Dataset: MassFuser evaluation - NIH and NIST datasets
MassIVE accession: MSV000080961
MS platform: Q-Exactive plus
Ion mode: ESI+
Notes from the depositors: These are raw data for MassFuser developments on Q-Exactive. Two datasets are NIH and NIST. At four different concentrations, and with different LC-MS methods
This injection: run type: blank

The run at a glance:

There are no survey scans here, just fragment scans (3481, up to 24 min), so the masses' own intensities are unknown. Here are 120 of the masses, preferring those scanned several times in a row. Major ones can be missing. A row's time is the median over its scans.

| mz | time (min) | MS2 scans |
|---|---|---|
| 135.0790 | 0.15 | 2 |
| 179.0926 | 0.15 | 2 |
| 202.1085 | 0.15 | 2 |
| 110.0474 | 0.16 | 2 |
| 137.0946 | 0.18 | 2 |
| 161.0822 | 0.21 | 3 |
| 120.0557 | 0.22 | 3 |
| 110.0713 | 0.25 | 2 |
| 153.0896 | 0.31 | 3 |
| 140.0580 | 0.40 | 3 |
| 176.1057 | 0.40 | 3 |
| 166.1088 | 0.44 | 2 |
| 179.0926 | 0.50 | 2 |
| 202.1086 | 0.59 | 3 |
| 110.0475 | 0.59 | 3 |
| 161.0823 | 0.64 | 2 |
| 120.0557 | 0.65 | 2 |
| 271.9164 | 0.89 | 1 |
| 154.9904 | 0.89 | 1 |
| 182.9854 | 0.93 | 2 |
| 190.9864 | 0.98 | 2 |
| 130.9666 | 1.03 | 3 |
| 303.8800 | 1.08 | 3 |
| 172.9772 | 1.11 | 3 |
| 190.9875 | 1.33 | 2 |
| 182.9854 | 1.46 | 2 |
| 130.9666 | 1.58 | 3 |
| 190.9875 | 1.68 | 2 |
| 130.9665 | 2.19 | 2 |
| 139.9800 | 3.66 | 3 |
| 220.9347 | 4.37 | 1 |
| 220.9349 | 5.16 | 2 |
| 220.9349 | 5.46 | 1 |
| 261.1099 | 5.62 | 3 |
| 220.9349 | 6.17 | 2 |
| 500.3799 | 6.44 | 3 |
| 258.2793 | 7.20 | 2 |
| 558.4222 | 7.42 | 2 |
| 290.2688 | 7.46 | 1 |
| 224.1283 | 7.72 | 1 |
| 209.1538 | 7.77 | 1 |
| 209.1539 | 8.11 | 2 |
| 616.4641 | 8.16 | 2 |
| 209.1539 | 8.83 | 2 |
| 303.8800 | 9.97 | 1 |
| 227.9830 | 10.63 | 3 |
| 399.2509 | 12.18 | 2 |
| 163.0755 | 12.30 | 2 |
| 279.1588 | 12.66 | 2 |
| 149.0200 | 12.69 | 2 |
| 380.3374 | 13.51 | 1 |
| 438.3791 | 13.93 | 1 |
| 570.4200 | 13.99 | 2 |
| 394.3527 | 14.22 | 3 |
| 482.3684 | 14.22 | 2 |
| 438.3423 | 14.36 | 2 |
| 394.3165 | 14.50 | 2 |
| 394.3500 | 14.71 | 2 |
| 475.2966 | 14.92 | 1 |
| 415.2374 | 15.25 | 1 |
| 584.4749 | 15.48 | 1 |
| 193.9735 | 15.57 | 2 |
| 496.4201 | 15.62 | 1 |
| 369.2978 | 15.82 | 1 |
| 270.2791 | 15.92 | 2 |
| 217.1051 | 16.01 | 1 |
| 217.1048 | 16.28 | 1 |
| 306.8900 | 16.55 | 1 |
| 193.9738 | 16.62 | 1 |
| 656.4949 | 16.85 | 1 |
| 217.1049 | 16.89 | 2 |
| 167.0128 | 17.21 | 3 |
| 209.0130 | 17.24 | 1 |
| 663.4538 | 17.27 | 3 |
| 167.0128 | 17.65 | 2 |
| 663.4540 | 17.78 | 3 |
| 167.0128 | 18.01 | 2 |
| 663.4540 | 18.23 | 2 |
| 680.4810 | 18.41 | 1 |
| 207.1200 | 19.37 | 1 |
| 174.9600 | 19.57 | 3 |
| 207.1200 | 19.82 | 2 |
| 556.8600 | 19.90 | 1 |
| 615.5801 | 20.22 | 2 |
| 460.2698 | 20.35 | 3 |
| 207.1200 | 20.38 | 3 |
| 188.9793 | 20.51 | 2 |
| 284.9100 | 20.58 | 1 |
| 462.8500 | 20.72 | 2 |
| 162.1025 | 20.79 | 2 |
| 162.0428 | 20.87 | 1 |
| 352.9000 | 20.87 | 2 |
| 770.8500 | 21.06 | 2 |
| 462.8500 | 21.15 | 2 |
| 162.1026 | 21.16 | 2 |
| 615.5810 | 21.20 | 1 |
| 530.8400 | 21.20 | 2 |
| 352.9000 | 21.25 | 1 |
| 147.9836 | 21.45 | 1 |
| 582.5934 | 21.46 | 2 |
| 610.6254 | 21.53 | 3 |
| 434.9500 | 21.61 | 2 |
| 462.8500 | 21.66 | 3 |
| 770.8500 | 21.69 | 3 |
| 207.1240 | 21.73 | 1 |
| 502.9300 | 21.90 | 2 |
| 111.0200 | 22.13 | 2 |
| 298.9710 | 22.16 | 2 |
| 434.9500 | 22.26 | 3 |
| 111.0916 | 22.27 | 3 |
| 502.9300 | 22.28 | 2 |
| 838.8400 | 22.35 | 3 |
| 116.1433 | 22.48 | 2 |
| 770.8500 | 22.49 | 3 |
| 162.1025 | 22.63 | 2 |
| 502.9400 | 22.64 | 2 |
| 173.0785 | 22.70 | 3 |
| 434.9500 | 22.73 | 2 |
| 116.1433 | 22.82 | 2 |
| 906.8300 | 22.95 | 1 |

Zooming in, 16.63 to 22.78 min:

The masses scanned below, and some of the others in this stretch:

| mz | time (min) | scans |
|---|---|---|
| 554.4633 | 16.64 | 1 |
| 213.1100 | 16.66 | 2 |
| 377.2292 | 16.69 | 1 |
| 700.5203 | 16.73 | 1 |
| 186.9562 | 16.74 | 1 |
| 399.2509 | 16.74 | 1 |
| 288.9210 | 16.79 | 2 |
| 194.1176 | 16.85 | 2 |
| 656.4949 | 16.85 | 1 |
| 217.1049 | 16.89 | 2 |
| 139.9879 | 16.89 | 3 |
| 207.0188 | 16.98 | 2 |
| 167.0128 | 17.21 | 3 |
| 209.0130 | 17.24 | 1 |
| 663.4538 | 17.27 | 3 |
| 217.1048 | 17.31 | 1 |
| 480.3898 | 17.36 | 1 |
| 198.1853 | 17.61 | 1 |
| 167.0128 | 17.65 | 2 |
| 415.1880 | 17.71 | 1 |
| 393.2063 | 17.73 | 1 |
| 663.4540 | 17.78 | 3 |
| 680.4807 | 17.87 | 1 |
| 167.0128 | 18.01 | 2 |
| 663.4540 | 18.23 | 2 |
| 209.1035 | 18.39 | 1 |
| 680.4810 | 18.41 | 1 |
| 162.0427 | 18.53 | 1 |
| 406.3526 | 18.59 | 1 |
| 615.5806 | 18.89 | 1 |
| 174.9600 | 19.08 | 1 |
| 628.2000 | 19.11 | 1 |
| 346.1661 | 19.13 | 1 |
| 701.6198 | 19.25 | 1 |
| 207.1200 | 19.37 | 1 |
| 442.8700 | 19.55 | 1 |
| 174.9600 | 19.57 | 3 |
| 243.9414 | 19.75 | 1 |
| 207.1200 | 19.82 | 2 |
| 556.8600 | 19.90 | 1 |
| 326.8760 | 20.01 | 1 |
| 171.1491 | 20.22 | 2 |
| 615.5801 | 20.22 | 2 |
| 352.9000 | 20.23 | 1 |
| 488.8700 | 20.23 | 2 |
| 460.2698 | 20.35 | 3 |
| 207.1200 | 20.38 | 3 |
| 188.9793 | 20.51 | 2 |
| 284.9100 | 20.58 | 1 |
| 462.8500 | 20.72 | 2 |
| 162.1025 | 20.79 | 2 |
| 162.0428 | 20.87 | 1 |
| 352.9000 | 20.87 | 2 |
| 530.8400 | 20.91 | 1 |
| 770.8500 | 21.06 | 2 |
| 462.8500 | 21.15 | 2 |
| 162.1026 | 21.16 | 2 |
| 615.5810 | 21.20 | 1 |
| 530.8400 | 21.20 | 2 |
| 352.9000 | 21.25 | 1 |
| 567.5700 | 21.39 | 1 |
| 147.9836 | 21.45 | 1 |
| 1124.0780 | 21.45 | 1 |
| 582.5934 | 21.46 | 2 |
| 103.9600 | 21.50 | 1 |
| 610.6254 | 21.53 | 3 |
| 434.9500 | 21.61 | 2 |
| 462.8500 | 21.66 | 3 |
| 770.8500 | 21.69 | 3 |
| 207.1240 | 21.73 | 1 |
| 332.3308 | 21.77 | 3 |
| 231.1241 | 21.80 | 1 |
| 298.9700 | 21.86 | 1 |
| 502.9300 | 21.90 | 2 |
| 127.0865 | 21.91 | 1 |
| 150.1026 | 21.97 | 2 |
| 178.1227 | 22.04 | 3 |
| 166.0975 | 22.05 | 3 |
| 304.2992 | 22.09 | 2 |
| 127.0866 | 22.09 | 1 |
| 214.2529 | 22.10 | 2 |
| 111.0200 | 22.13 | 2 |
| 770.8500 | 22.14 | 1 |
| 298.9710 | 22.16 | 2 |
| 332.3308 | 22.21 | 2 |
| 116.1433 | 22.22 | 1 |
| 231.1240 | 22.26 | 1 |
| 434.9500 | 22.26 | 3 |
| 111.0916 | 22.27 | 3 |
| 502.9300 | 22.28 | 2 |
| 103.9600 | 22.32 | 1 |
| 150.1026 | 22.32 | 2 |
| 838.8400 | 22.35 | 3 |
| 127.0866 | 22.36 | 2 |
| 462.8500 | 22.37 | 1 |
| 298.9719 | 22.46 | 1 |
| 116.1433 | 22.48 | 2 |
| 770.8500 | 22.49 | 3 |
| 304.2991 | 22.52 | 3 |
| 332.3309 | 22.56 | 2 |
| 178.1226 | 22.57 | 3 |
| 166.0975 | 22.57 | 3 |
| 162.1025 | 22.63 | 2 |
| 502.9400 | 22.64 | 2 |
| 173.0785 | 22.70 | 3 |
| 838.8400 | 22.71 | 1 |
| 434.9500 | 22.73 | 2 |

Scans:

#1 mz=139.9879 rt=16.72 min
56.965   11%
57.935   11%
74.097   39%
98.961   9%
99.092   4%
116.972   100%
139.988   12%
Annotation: Probably not a sample metabolite as such: nickel adduct ion, NiC4H6N2+. (p = 0.60)

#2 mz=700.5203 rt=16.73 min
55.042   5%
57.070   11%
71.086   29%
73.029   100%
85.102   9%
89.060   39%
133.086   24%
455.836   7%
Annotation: Ion C35H74NO12+, likely [M+NH4]+ of C35H70O12; structure open. (p = 0.95).
Peak assignments: 133.086 C6H13O3+; 89.060 C4H9O2+; 85.102 C6H13+; 73.029 C3H5O2+; 71.086 C5H11+; 57.070 C4H9+
Ranked candidates for C35H70O12 [M+NH4]+: CCCCCCCCCCCCOCCOCCOCCOCCOCCOCCOCCOCCOCCOCCC(=O)OCC: 10%; CCCCCCCCCCCCCOCCOCCOCCOCCOCCOCCOCCOCCOCCOCCC(=O)OC: 7%; other: 83%

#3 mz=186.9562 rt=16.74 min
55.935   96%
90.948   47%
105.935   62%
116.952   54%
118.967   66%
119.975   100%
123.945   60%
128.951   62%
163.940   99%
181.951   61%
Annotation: Likely inorganic or metal-containing ion. (p = 0.80)

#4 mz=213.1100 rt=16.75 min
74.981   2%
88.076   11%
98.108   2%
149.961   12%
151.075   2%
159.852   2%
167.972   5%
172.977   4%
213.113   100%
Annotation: Likely inorganic or metal-containing ion. This scan alone may not settle the call. (p = 0.78)

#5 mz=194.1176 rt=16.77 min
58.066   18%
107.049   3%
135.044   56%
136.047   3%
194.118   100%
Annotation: [M]+ of C11H16NO2; best candidate, uncertain: (4-carboxyphenyl)methyl-trimethylazanium, C[N+](C)(C)Cc1ccc(C(=O)O)cc1. (p = 0.58).
Peak assignments: 194.118 C11H16NO2+ precursor; 135.044 C8H7O2+ (C3H9N lost); 107.049 C7H7O+ (C4H9NO lost); 58.066 C3H8N+ (C8H8O2 lost)
Ranked candidates for C11H16NO2 [M]+: (4-carboxyphenyl)methyl-trimethylazanium, C[N+](C)(C)Cc1ccc(C(=O)O)cc1: 58%; (3-carboxyphenyl)methyl-trimethylazanium, C[N+](C)(C)Cc1cccc(C(=O)O)c1: 6%; other: 36%

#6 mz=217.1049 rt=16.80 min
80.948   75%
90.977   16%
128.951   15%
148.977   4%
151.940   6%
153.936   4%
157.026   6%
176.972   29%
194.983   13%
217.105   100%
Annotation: Likely inorganic or metal-containing ion. (p = 0.80)

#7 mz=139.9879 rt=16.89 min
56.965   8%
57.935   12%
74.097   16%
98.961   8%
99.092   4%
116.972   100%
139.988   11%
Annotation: Probably not a sample metabolite as such: nickel adduct ion, NiC4H6N2+. (p = 0.60)

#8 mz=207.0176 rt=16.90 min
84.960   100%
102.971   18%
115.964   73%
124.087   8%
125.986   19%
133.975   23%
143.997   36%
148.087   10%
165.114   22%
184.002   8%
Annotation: Likely inorganic or metal-containing ion. (p = 0.80)

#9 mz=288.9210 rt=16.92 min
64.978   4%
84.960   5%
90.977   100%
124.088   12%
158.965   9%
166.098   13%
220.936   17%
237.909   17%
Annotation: Likely inorganic or metal-containing ion. (p = 0.80)

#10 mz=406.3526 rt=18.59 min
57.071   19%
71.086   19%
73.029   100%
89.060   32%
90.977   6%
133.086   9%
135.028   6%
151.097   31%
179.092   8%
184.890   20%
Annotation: Ion C22H48NO5+, likely [M+NH4]+ of C22H44O5; structure open. (p = 0.90).
Peak assignments: 179.092 C7H15O5+; 151.097 C6H15O4+; 73.029 C3H5O2+; 71.086 C5H11+; 57.071 C4H9+
Ranked candidates for C22H44O5 [M+NH4]+: CCCCCCCCCCCCCCCOCCOCCOCCOC=O (in silico): 16%; other: 84%

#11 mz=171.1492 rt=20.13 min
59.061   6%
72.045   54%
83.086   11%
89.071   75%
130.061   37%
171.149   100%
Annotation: Ion C9H19N2O+, likely [M+H]+ of C9H18N2O; structure open. (p = 0.86).
Peak assignments: 171.149 C9H19N2O+ precursor; 89.071 C3H9N2O+ (C6H10 lost); 83.086 C6H11+ (C3H8N2O lost); 72.045 C3H6NO+ (C6H13N lost); 59.061 C2H7N2+ (C7H12O lost)
Ranked candidates for C9H18N2O [M+H]+: 3-Cyclohexyl-1,1-dimethylurea, CN(C)C(=O)NC1CCCCC1: 36%; other: 64%

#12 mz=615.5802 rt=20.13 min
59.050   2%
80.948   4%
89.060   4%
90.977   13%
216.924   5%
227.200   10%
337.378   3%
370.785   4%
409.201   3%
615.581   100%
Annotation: Ion formula C38H76N2NaO2+; adduct and structure open. This ion alone may not settle the call.

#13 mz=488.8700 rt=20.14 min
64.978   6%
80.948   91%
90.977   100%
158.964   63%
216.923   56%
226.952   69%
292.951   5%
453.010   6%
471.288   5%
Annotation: Likely inorganic or metal-containing ion. (p = 0.80)

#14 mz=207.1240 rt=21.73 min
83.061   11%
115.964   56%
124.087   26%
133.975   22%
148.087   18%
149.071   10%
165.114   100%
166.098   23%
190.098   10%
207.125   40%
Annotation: Ion formula C10H15N4O+; adduct and structure open. (p = 0.95).
Peak assignments: 207.125 C10H15N4O+ precursor; 190.098 C10H12N3O+ (NH3 lost); 166.098 C8H12N3O+ (C2H3N lost); 165.114 C8H13N4+ (C2H2O lost); 149.071 C8H9N2O+ (C2H6N2 lost); 148.087 C8H10N3+ (C2H5NO lost); 124.087 C6H10N3+ (C4H5NO lost); 83.061 C4H7N2+ (C6H8N2O lost)

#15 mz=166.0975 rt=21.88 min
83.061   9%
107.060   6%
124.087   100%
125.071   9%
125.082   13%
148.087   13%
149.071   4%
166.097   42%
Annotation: Ion formula C8H12N3O+; adduct and structure open. (p = 0.99).
Peak assignments: 166.097 C8H12N3O+ precursor; 149.071 C8H9N2O+ (NH3 lost); 148.087 C8H10N3+ (H2O lost); 125.071 C6H9N2O+ (C2H3N lost); 124.087 C6H10N3+ (C2H2O lost); 107.060 C6H7N2+ (C2H5NO lost); 83.061 C4H7N2+ (C4H5NO lost)

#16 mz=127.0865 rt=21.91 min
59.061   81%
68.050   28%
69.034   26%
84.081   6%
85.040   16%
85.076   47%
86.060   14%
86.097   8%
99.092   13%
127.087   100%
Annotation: Ion formula C6H11N2O+; adduct and structure open. (p = 1.00).
Peak assignments: 127.087 C6H11N2O+ precursor; 99.092 C5H11N2+ (CO lost); 86.060 C4H8NO+ (C2H3N lost); 85.076 C4H9N2+ (C2H2O lost); 85.040 C3H5N2O+ (C3H6 lost); 84.081 C5H10N+ (HNCO lost); 69.034 C4H5O+ (C2H6N2 lost); 68.050 C4H6N+ (C2H5NO lost); 59.061 C2H7N2+ (C4H4O lost)

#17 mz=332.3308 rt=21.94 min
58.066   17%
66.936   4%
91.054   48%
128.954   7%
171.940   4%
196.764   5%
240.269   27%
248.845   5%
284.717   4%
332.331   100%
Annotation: [M]+ of C23H42N: Benzyl-dimethyl-tetradecylammonium, CCCCCCCCCCCCCC[N+](C)(C)Cc1ccccc1, or an isomer much like it. (p = 0.93).
Peak assignments: 332.331 C23H42N+ precursor; 240.269 C16H34N+ (C7H8 lost); 91.054 C7H7+; 58.066 C3H8N+

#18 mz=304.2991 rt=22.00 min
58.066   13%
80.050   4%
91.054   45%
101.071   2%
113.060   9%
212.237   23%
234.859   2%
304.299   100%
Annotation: [M]+ of C21H38N: Benzododecinium, CCCCCCCCCCCC[N+](C)(C)Cc1ccccc1, or an isomer much like it. (p = 0.99).
Peak assignments: 304.299 C21H38N+ precursor; 212.237 C14H30N+ (C7H8 lost); 91.054 C7H7+; 80.050 C5H6N+; 58.066 C3H8N+

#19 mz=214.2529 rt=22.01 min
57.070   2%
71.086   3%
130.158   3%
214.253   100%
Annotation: Ion C14H32N+, likely [M+H]+ of C14H31N; structure open. (p = 0.92).
Peak assignments: 214.253 C14H32N+ precursor; 130.158 C8H20N+ (C6H12 lost); 71.086 C5H11+ (C9H21N lost); 57.070 C4H9+ (C10H23N lost)

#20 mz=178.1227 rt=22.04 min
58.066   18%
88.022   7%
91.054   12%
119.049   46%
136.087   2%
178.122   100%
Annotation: Ion formula C11H16NO+; adduct and structure open. (p = 1.00).
Peak assignments: 178.122 C11H16NO+ precursor; 119.049 C8H7O+ (C3H9N lost); 91.054 C7H7+ (C4H9NO lost); 58.066 C3H8N+ (C8H8O lost)
Ranked candidates for C11H16NO [M]+: (3-formylphenyl)methyl-trimethylazanium, C[N+](C)(C)Cc1cccc(C=O)c1: 34%; (2-formylphenyl)methyl-trimethylazanium, C[N+](C)(C)Cc1ccccc1C=O: 27%; trimethyl(phenacyl)azanium, C[N+](C)(C)CC(=O)c1ccccc1: 16%; (4-formylphenyl)methyl-trimethylazanium, C[N+](C)(C)Cc1ccc(C=O)cc1: 4%; other: 19%

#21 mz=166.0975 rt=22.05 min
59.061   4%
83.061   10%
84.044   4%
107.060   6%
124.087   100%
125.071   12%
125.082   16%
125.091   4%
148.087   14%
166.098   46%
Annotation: Ion C8H12N3O+, likely [M+H]+ of C8H11N3O; structure open. (p = 0.89).
Peak assignments: 166.098 C8H12N3O+ precursor; 148.087 C8H10N3+ (H2O lost); 125.071 C6H9N2O+ (C2H3N lost); 124.087 C6H10N3+ (C2H2O lost); 107.060 C6H7N2+ (C2H5NO lost); 84.044 C4H6NO+ (C4H6N2 lost); 83.061 C4H7N2+ (C4H5NO lost); 59.061 C2H7N2+ (C6H5NO lost)
Ranked candidates for C8H11N3O [M+H]+: N-(2,5-dimethylpyrimidin-4-yl)acetamide, CC(=O)Nc1nc(C)ncc1C (in silico): 9%; CC(=O)Nc1cnc(C)nc1C (in silico): 4%; CC(=O)Nc1nc(C)cnc1C (in silico): 4%; other: 83%

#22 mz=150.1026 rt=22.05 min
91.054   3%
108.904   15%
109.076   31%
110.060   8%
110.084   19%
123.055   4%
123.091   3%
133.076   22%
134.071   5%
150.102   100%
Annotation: Ion formula C8H12N3+; adduct and structure open. (p = 1.00).
Peak assignments: 150.102 C8H12N3+ precursor; 134.071 C7H8N3+ (CH4 lost); 133.076 C8H9N2+ (NH3 lost); 123.091 C7H11N2+ (HCN lost); 109.076 C6H9N2+ (C2H3N lost); 91.054 C7H7+ (CH5N3 lost)

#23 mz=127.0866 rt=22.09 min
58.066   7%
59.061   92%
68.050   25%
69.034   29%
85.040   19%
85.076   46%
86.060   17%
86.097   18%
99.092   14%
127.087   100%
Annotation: Ion formula C6H11N2O+; adduct and structure open. (p = 1.00).
Peak assignments: 127.087 C6H11N2O+ precursor; 99.092 C5H11N2+ (CO lost); 86.060 C4H8NO+ (C2H3N lost); 85.076 C4H9N2+ (C2H2O lost); 85.040 C3H5N2O+ (C3H6 lost); 69.034 C4H5O+ (C2H6N2 lost); 68.050 C4H6N+ (C2H5NO lost); 59.061 C2H7N2+ (C4H4O lost); 58.066 C3H8N+ (C3H3NO lost)

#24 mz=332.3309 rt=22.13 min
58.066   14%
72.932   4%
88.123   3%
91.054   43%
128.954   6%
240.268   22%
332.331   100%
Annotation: [M]+ of C23H42N: Benzyl-dimethyl-tetradecylammonium, CCCCCCCCCCCCCC[N+](C)(C)Cc1ccccc1, or an isomer much like it. (p = 0.95).
Peak assignments: 332.331 C23H42N+ precursor; 240.268 C16H34N+ (C7H8 lost); 91.054 C7H7+; 58.066 C3H8N+

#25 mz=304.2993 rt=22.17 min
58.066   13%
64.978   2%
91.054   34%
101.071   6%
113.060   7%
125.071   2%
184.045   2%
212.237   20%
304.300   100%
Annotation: [M]+ of C21H38N: Benzododecinium, CCCCCCCCCCCC[N+](C)(C)Cc1ccccc1, or an isomer much like it. (p = 0.98).
Peak assignments: 304.300 C21H38N+ precursor; 212.237 C14H30N+ (C7H8 lost); 91.054 C7H7+; 58.066 C3H8N+

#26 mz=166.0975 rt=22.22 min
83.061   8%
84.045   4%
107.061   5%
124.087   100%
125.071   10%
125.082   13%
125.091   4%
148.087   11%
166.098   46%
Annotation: Ion formula C8H12N3O+; adduct and structure open. (p = 0.99).
Peak assignments: 166.098 C8H12N3O+ precursor; 148.087 C8H10N3+ (H2O lost); 125.071 C6H9N2O+ (C2H3N lost); 124.087 C6H10N3+ (C2H2O lost); 107.061 C6H7N2+ (C2H5NO lost); 84.045 C4H6NO+ (C4H6N2 lost); 83.061 C4H7N2+ (C4H5NO lost)

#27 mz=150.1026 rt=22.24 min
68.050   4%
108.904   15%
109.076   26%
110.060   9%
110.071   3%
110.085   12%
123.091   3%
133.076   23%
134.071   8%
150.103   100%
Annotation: Ion formula C8H12N3+; adduct and structure open. (p = 1.00).
Peak assignments: 150.103 C8H12N3+ precursor; 134.071 C7H8N3+ (CH4 lost); 133.076 C8H9N2+ (NH3 lost); 123.091 C7H11N2+ (HCN lost); 110.071 C5H8N3+ (C3H4 lost); 109.076 C6H9N2+ (C2H3N lost); 68.050 C4H6N+ (C4H6N2 lost)

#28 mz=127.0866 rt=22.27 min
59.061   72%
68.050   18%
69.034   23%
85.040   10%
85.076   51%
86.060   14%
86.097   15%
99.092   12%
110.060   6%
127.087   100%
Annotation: Ion formula C6H11N2O+; adduct and structure open. (p = 1.00).
Peak assignments: 127.087 C6H11N2O+ precursor; 110.060 C6H8NO+ (NH3 lost); 99.092 C5H11N2+ (CO lost); 86.060 C4H8NO+ (C2H3N lost); 85.076 C4H9N2+ (C2H2O lost); 85.040 C3H5N2O+ (C3H6 lost); 69.034 C4H5O+ (C2H6N2 lost); 68.050 C4H6N+ (C2H5NO lost); 59.061 C2H7N2+ (C4H4O lost)

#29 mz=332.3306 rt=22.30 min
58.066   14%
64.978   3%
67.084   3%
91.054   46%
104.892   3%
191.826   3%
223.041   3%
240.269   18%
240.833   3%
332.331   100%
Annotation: [M]+ of C23H42N: Benzyl-dimethyl-tetradecylammonium, CCCCCCCCCCCCCC[N+](C)(C)Cc1ccccc1, or an isomer much like it. (p = 0.94). Likely class: Benzene and substituted derivatives.
Peak assignments: 332.331 C23H42N+ precursor; 240.269 C16H34N+ (C7H8 lost); 91.054 C7H7+; 58.066 C3H8N+

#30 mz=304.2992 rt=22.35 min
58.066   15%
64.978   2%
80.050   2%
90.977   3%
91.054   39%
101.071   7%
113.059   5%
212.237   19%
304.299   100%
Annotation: [M]+ of C21H38N: Benzododecinium, CCCCCCCCCCCC[N+](C)(C)Cc1ccccc1, or an isomer much like it. (p = 0.99).
Peak assignments: 304.299 C21H38N+ precursor; 212.237 C14H30N+ (C7H8 lost); 91.054 C7H7+; 80.050 C5H6N+; 58.066 C3H8N+

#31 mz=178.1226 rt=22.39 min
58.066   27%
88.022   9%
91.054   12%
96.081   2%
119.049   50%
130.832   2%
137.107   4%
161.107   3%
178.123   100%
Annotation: Ion formula C11H16NO+; adduct and structure open. (p = 1.00).
Peak assignments: 178.123 C11H16NO+ precursor; 119.049 C8H7O+ (C3H9N lost); 96.081 C6H10N+ (C5H6O lost); 91.054 C7H7+ (C4H9NO lost); 58.066 C3H8N+ (C8H8O lost)
Ranked candidates for C11H16NO [M]+: (3-formylphenyl)methyl-trimethylazanium, C[N+](C)(C)Cc1cccc(C=O)c1: 34%; (2-formylphenyl)methyl-trimethylazanium, C[N+](C)(C)Cc1ccccc1C=O: 27%; trimethyl(phenacyl)azanium, C[N+](C)(C)CC(=O)c1ccccc1: 16%; (4-formylphenyl)methyl-trimethylazanium, C[N+](C)(C)Cc1ccc(C=O)cc1: 4%; other: 19%

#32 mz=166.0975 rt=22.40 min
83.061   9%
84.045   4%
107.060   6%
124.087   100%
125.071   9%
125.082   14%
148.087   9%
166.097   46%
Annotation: Ion C8H12N3O+, likely [M+H]+ of C8H11N3O; structure open. (p = 0.90).
Peak assignments: 166.097 C8H12N3O+ precursor; 148.087 C8H10N3+ (H2O lost); 125.071 C6H9N2O+ (C2H3N lost); 124.087 C6H10N3+ (C2H2O lost); 107.060 C6H7N2+ (C2H5NO lost); 84.045 C4H6NO+ (C4H6N2 lost); 83.061 C4H7N2+ (C4H5NO lost)
Ranked candidates for C8H11N3O [M+H]+: N-(2,5-dimethylpyrimidin-4-yl)acetamide, CC(=O)Nc1nc(C)ncc1C (in silico): 9%; CC(=O)Nc1cnc(C)nc1C (in silico): 4%; CC(=O)Nc1nc(C)cnc1C (in silico): 4%; other: 83%

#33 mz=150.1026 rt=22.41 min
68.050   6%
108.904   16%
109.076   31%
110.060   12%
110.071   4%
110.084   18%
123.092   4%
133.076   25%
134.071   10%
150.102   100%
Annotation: Ion formula C8H12N3+; adduct and structure open. (p = 1.00).
Peak assignments: 150.102 C8H12N3+ precursor; 134.071 C7H8N3+ (CH4 lost); 133.076 C8H9N2+ (NH3 lost); 123.092 C7H11N2+ (HCN lost); 110.071 C5H8N3+ (C3H4 lost); 109.076 C6H9N2+ (C2H3N lost); 68.050 C4H6N+ (C4H6N2 lost)

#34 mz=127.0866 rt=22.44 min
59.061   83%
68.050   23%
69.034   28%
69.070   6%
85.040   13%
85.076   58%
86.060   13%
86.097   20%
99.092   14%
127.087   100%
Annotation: Ion formula C6H11N2O+; adduct and structure open. (p = 1.00).
Peak assignments: 127.087 C6H11N2O+ precursor; 99.092 C5H11N2+ (CO lost); 86.060 C4H8NO+ (C2H3N lost); 85.076 C4H9N2+ (C2H2O lost); 85.040 C3H5N2O+ (C3H6 lost); 69.070 C5H9+ (CH2N2O lost); 69.034 C4H5O+ (C2H6N2 lost); 68.050 C4H6N+ (C2H5NO lost); 59.061 C2H7N2+ (C4H4O lost)

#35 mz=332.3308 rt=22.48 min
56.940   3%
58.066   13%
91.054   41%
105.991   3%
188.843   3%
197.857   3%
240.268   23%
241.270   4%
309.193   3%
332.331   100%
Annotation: [M]+ of C23H42N: Benzyl-dimethyl-tetradecylammonium, CCCCCCCCCCCCCC[N+](C)(C)Cc1ccccc1, or an isomer much like it. (p = 0.95).
Peak assignments: 332.331 C23H42N+ precursor; 240.268 C16H34N+ (C7H8 lost); 91.054 C7H7+; 58.066 C3H8N+

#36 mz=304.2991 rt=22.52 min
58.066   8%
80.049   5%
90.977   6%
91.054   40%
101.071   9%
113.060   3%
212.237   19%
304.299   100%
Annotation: [M]+ of C21H38N: Benzododecinium, CCCCCCCCCCCC[N+](C)(C)Cc1ccccc1, or an isomer much like it. (p = 0.99). Likely class: Benzene and substituted derivatives.
Peak assignments: 304.299 C21H38N+ precursor; 212.237 C14H30N+ (C7H8 lost); 91.054 C7H7+; 80.049 C5H6N+; 58.066 C3H8N+

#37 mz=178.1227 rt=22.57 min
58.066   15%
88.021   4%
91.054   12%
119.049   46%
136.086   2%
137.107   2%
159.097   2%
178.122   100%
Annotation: Ion formula C11H16NO+; adduct and structure open. (p = 1.00).
Peak assignments: 178.122 C11H16NO+ precursor; 119.049 C8H7O+ (C3H9N lost); 91.054 C7H7+ (C4H9NO lost); 58.066 C3H8N+ (C8H8O lost)
Ranked candidates for C11H16NO [M]+: (3-formylphenyl)methyl-trimethylazanium, C[N+](C)(C)Cc1cccc(C=O)c1: 34%; (2-formylphenyl)methyl-trimethylazanium, C[N+](C)(C)Cc1ccccc1C=O: 27%; trimethyl(phenacyl)azanium, C[N+](C)(C)CC(=O)c1ccccc1: 16%; (4-formylphenyl)methyl-trimethylazanium, C[N+](C)(C)Cc1ccc(C=O)cc1: 4%; other: 19%

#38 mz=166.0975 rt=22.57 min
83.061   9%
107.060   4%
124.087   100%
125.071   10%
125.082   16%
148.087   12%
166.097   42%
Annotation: Ion C8H12N3O+, likely [M+H]+ of C8H11N3O; structure open. (p = 0.90).
Peak assignments: 166.097 C8H12N3O+ precursor; 148.087 C8H10N3+ (H2O lost); 125.071 C6H9N2O+ (C2H3N lost); 124.087 C6H10N3+ (C2H2O lost); 107.060 C6H7N2+ (C2H5NO lost); 83.061 C4H7N2+ (C4H5NO lost)
Ranked candidates for C8H11N3O [M+H]+: N-(2,5-dimethylpyrimidin-4-yl)acetamide, CC(=O)Nc1nc(C)ncc1C (in silico): 9%; CC(=O)Nc1cnc(C)nc1C (in silico): 4%; CC(=O)Nc1nc(C)cnc1C (in silico): 4%; other: 83%

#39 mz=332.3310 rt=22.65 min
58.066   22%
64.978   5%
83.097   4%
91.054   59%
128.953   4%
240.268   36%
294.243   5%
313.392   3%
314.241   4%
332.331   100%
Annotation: [M]+ of C23H42N: Benzyl-dimethyl-tetradecylammonium, CCCCCCCCCCCCCC[N+](C)(C)Cc1ccccc1, or an isomer much like it. (p = 0.94).
Peak assignments: 332.331 C23H42N+ precursor; 240.268 C16H34N+ (C7H8 lost); 91.054 C7H7+; 58.066 C3H8N+

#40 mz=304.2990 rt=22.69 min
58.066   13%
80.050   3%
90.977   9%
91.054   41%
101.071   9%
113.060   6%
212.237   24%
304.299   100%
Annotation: [M]+ of C21H38N: Benzododecinium, CCCCCCCCCCCC[N+](C)(C)Cc1ccccc1, or an isomer much like it. (p = 0.99).
Peak assignments: 304.299 C21H38N+ precursor; 212.237 C14H30N+ (C7H8 lost); 91.054 C7H7+; 80.050 C5H6N+; 58.066 C3H8N+

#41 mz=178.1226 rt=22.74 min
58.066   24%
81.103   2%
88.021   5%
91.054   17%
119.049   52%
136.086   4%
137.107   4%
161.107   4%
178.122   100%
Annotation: Ion formula C11H16NO+; adduct and structure open. (p = 1.00).
Peak assignments: 178.122 C11H16NO+ precursor; 119.049 C8H7O+ (C3H9N lost); 91.054 C7H7+ (C4H9NO lost); 58.066 C3H8N+ (C8H8O lost)
Ranked candidates for C11H16NO [M]+: (3-formylphenyl)methyl-trimethylazanium, C[N+](C)(C)Cc1cccc(C=O)c1: 34%; (2-formylphenyl)methyl-trimethylazanium, C[N+](C)(C)Cc1ccccc1C=O: 27%; trimethyl(phenacyl)azanium, C[N+](C)(C)CC(=O)c1ccccc1: 16%; (4-formylphenyl)methyl-trimethylazanium, C[N+](C)(C)Cc1ccc(C=O)cc1: 4%; other: 19%

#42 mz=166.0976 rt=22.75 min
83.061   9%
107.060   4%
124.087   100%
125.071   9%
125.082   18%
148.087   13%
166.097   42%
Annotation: Ion C8H12N3O+, likely [M+H]+ of C8H11N3O; structure open. (p = 0.89).
Peak assignments: 166.097 C8H12N3O+ precursor; 148.087 C8H10N3+ (H2O lost); 125.071 C6H9N2O+ (C2H3N lost); 124.087 C6H10N3+ (C2H2O lost); 107.060 C6H7N2+ (C2H5NO lost); 83.061 C4H7N2+ (C4H5NO lost)
Ranked candidates for C8H11N3O [M+H]+: N-(2,5-dimethylpyrimidin-4-yl)acetamide, CC(=O)Nc1nc(C)ncc1C (in silico): 9%; CC(=O)Nc1cnc(C)nc1C (in silico): 4%; CC(=O)Nc1nc(C)cnc1C (in silico): 4%; other: 83%

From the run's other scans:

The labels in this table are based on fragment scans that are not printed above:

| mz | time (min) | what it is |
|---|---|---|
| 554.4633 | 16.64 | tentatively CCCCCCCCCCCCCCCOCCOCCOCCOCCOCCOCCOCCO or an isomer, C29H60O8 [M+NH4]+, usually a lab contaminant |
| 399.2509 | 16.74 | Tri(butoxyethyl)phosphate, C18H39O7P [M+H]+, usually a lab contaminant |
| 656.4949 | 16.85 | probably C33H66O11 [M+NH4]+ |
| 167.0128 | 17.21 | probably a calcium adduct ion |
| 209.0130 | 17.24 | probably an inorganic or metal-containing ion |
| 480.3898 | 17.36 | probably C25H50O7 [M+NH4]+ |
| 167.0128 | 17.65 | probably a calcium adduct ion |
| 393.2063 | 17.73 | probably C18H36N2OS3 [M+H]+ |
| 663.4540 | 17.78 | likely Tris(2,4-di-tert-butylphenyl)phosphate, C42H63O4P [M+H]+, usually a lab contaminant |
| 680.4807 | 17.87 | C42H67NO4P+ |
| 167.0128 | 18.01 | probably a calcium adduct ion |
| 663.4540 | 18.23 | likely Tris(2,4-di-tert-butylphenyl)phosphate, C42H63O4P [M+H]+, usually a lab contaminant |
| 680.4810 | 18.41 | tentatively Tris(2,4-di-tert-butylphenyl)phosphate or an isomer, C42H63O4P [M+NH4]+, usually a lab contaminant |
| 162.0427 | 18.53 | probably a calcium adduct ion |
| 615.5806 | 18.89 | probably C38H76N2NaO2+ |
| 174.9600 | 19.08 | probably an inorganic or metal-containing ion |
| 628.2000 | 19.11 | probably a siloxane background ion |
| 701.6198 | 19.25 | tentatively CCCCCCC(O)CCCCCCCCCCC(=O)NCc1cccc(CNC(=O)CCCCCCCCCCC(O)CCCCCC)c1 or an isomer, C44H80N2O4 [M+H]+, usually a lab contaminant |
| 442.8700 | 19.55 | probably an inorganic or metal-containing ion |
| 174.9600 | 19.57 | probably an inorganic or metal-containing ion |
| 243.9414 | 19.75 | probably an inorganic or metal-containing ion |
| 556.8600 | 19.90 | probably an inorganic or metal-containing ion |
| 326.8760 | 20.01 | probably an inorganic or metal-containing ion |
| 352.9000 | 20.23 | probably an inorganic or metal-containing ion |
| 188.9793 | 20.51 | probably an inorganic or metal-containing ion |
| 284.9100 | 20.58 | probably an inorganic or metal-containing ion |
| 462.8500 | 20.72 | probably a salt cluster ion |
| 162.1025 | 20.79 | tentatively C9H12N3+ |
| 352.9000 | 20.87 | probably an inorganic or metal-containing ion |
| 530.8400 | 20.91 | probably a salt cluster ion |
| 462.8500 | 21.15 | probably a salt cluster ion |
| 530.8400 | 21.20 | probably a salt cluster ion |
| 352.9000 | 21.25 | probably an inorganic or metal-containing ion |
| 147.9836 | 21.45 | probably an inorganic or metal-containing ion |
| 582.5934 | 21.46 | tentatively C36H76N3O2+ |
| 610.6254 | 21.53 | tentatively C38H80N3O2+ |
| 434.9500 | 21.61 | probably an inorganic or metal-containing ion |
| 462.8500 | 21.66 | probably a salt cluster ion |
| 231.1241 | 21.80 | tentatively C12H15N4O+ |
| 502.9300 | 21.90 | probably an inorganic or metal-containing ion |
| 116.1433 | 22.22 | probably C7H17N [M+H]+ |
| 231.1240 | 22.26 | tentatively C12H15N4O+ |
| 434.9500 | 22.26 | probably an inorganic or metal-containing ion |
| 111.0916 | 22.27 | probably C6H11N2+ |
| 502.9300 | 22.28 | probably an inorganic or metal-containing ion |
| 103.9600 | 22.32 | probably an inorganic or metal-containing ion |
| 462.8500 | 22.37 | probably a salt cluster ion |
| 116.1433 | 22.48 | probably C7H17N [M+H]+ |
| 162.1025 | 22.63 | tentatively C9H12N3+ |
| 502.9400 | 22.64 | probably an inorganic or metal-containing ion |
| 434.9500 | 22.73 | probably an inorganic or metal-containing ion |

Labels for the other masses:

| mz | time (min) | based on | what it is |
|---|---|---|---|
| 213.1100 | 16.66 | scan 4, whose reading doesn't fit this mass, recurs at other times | unassigned (perhaps background, or a peak's tail) |
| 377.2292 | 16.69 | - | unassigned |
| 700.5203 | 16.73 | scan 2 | probably C35H70O12 [M+NH4]+ |
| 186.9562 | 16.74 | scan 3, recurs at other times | probably an inorganic or metal-containing ion (perhaps background, or a peak's tail) |
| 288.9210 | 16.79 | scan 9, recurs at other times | probably an inorganic or metal-containing ion (perhaps background, or a peak's tail) |
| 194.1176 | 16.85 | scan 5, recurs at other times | tentatively (4-carboxyphenyl)methyl-trimethylazanium, C11H16NO2 [M]+, usually a lab contaminant (perhaps background, or a peak's tail) |
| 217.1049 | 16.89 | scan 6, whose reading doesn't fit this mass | unassigned |
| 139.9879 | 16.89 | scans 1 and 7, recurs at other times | probably a nickel adduct ion (perhaps background, or a peak's tail) |
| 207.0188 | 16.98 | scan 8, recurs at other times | probably an inorganic or metal-containing ion (perhaps background, or a peak's tail) |
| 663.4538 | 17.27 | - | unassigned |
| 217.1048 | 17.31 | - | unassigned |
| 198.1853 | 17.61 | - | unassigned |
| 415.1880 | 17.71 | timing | probably [M+Na]+ of the molecule that gives 393.2063 (C18H36N2OS3) |
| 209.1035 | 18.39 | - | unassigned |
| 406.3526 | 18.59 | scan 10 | probably C22H44O5 [M+NH4]+ |
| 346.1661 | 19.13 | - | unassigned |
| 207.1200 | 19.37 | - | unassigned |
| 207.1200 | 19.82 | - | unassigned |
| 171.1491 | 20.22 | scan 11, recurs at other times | probably C9H18N2O [M+H]+ (perhaps background, or a peak's tail) |
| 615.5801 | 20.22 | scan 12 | probably C38H76N2NaO2+ |
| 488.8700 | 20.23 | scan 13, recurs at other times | probably an inorganic or metal-containing ion (perhaps background, or a peak's tail) |
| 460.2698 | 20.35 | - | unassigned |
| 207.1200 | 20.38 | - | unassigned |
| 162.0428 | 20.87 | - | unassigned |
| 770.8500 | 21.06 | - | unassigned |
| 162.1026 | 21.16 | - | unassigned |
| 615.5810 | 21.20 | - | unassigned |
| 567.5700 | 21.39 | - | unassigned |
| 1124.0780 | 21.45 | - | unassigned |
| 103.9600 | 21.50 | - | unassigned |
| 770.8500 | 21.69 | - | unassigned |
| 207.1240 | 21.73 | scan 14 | C10H15N4O+ |
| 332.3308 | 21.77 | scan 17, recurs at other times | Benzyl-dimethyl-tetradecylammonium or an isomer, C23H42N [M]+, usually a lab contaminant (perhaps background, or a peak's tail) |
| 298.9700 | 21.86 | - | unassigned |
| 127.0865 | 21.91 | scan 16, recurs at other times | C6H11N2O+ (perhaps background, or a peak's tail) |
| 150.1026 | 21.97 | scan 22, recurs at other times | C8H12N3+ (perhaps background, or a peak's tail) |
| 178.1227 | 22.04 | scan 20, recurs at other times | C11H16NO+ (perhaps background, or a peak's tail) |
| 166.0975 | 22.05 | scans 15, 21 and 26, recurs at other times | probably C8H11N3O [M+H]+ (perhaps background, or a peak's tail) |
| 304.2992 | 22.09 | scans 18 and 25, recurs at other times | Benzododecinium or an isomer, C21H38N [M]+, usually a lab contaminant (perhaps background, or a peak's tail) |
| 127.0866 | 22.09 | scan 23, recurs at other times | C6H11N2O+ (perhaps background, or a peak's tail) |
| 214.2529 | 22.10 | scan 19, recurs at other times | probably C14H31N [M+H]+ (perhaps background, or a peak's tail) |
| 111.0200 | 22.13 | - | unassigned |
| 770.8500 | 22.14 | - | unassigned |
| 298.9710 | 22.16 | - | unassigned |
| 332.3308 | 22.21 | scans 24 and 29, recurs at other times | Benzyl-dimethyl-tetradecylammonium or an isomer, C23H42N [M]+, usually a lab contaminant (perhaps background, or a peak's tail) |
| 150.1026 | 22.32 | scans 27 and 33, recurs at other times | C8H12N3+ (perhaps background, or a peak's tail) |
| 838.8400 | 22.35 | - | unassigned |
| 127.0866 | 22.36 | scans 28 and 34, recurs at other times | C6H11N2O+ (perhaps background, or a peak's tail) |
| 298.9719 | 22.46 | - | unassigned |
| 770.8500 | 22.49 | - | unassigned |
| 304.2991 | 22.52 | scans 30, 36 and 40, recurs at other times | Benzododecinium or an isomer, C21H38N [M]+, usually a lab contaminant (perhaps background, or a peak's tail) |
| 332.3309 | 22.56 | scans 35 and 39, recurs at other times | Benzyl-dimethyl-tetradecylammonium or an isomer, C23H42N [M]+, usually a lab contaminant (perhaps background, or a peak's tail) |
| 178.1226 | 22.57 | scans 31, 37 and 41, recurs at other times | C11H16NO+ (perhaps background, or a peak's tail) |
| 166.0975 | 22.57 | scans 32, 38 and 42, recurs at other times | probably C8H11N3O [M+H]+ (perhaps background, or a peak's tail) |
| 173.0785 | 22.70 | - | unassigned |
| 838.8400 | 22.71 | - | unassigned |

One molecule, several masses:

- At 17.73 min, 2 masses probably come from one molecule, C18H36N2OS3: 393.2063 [M+H]+ and 415.1880 [M+Na]+.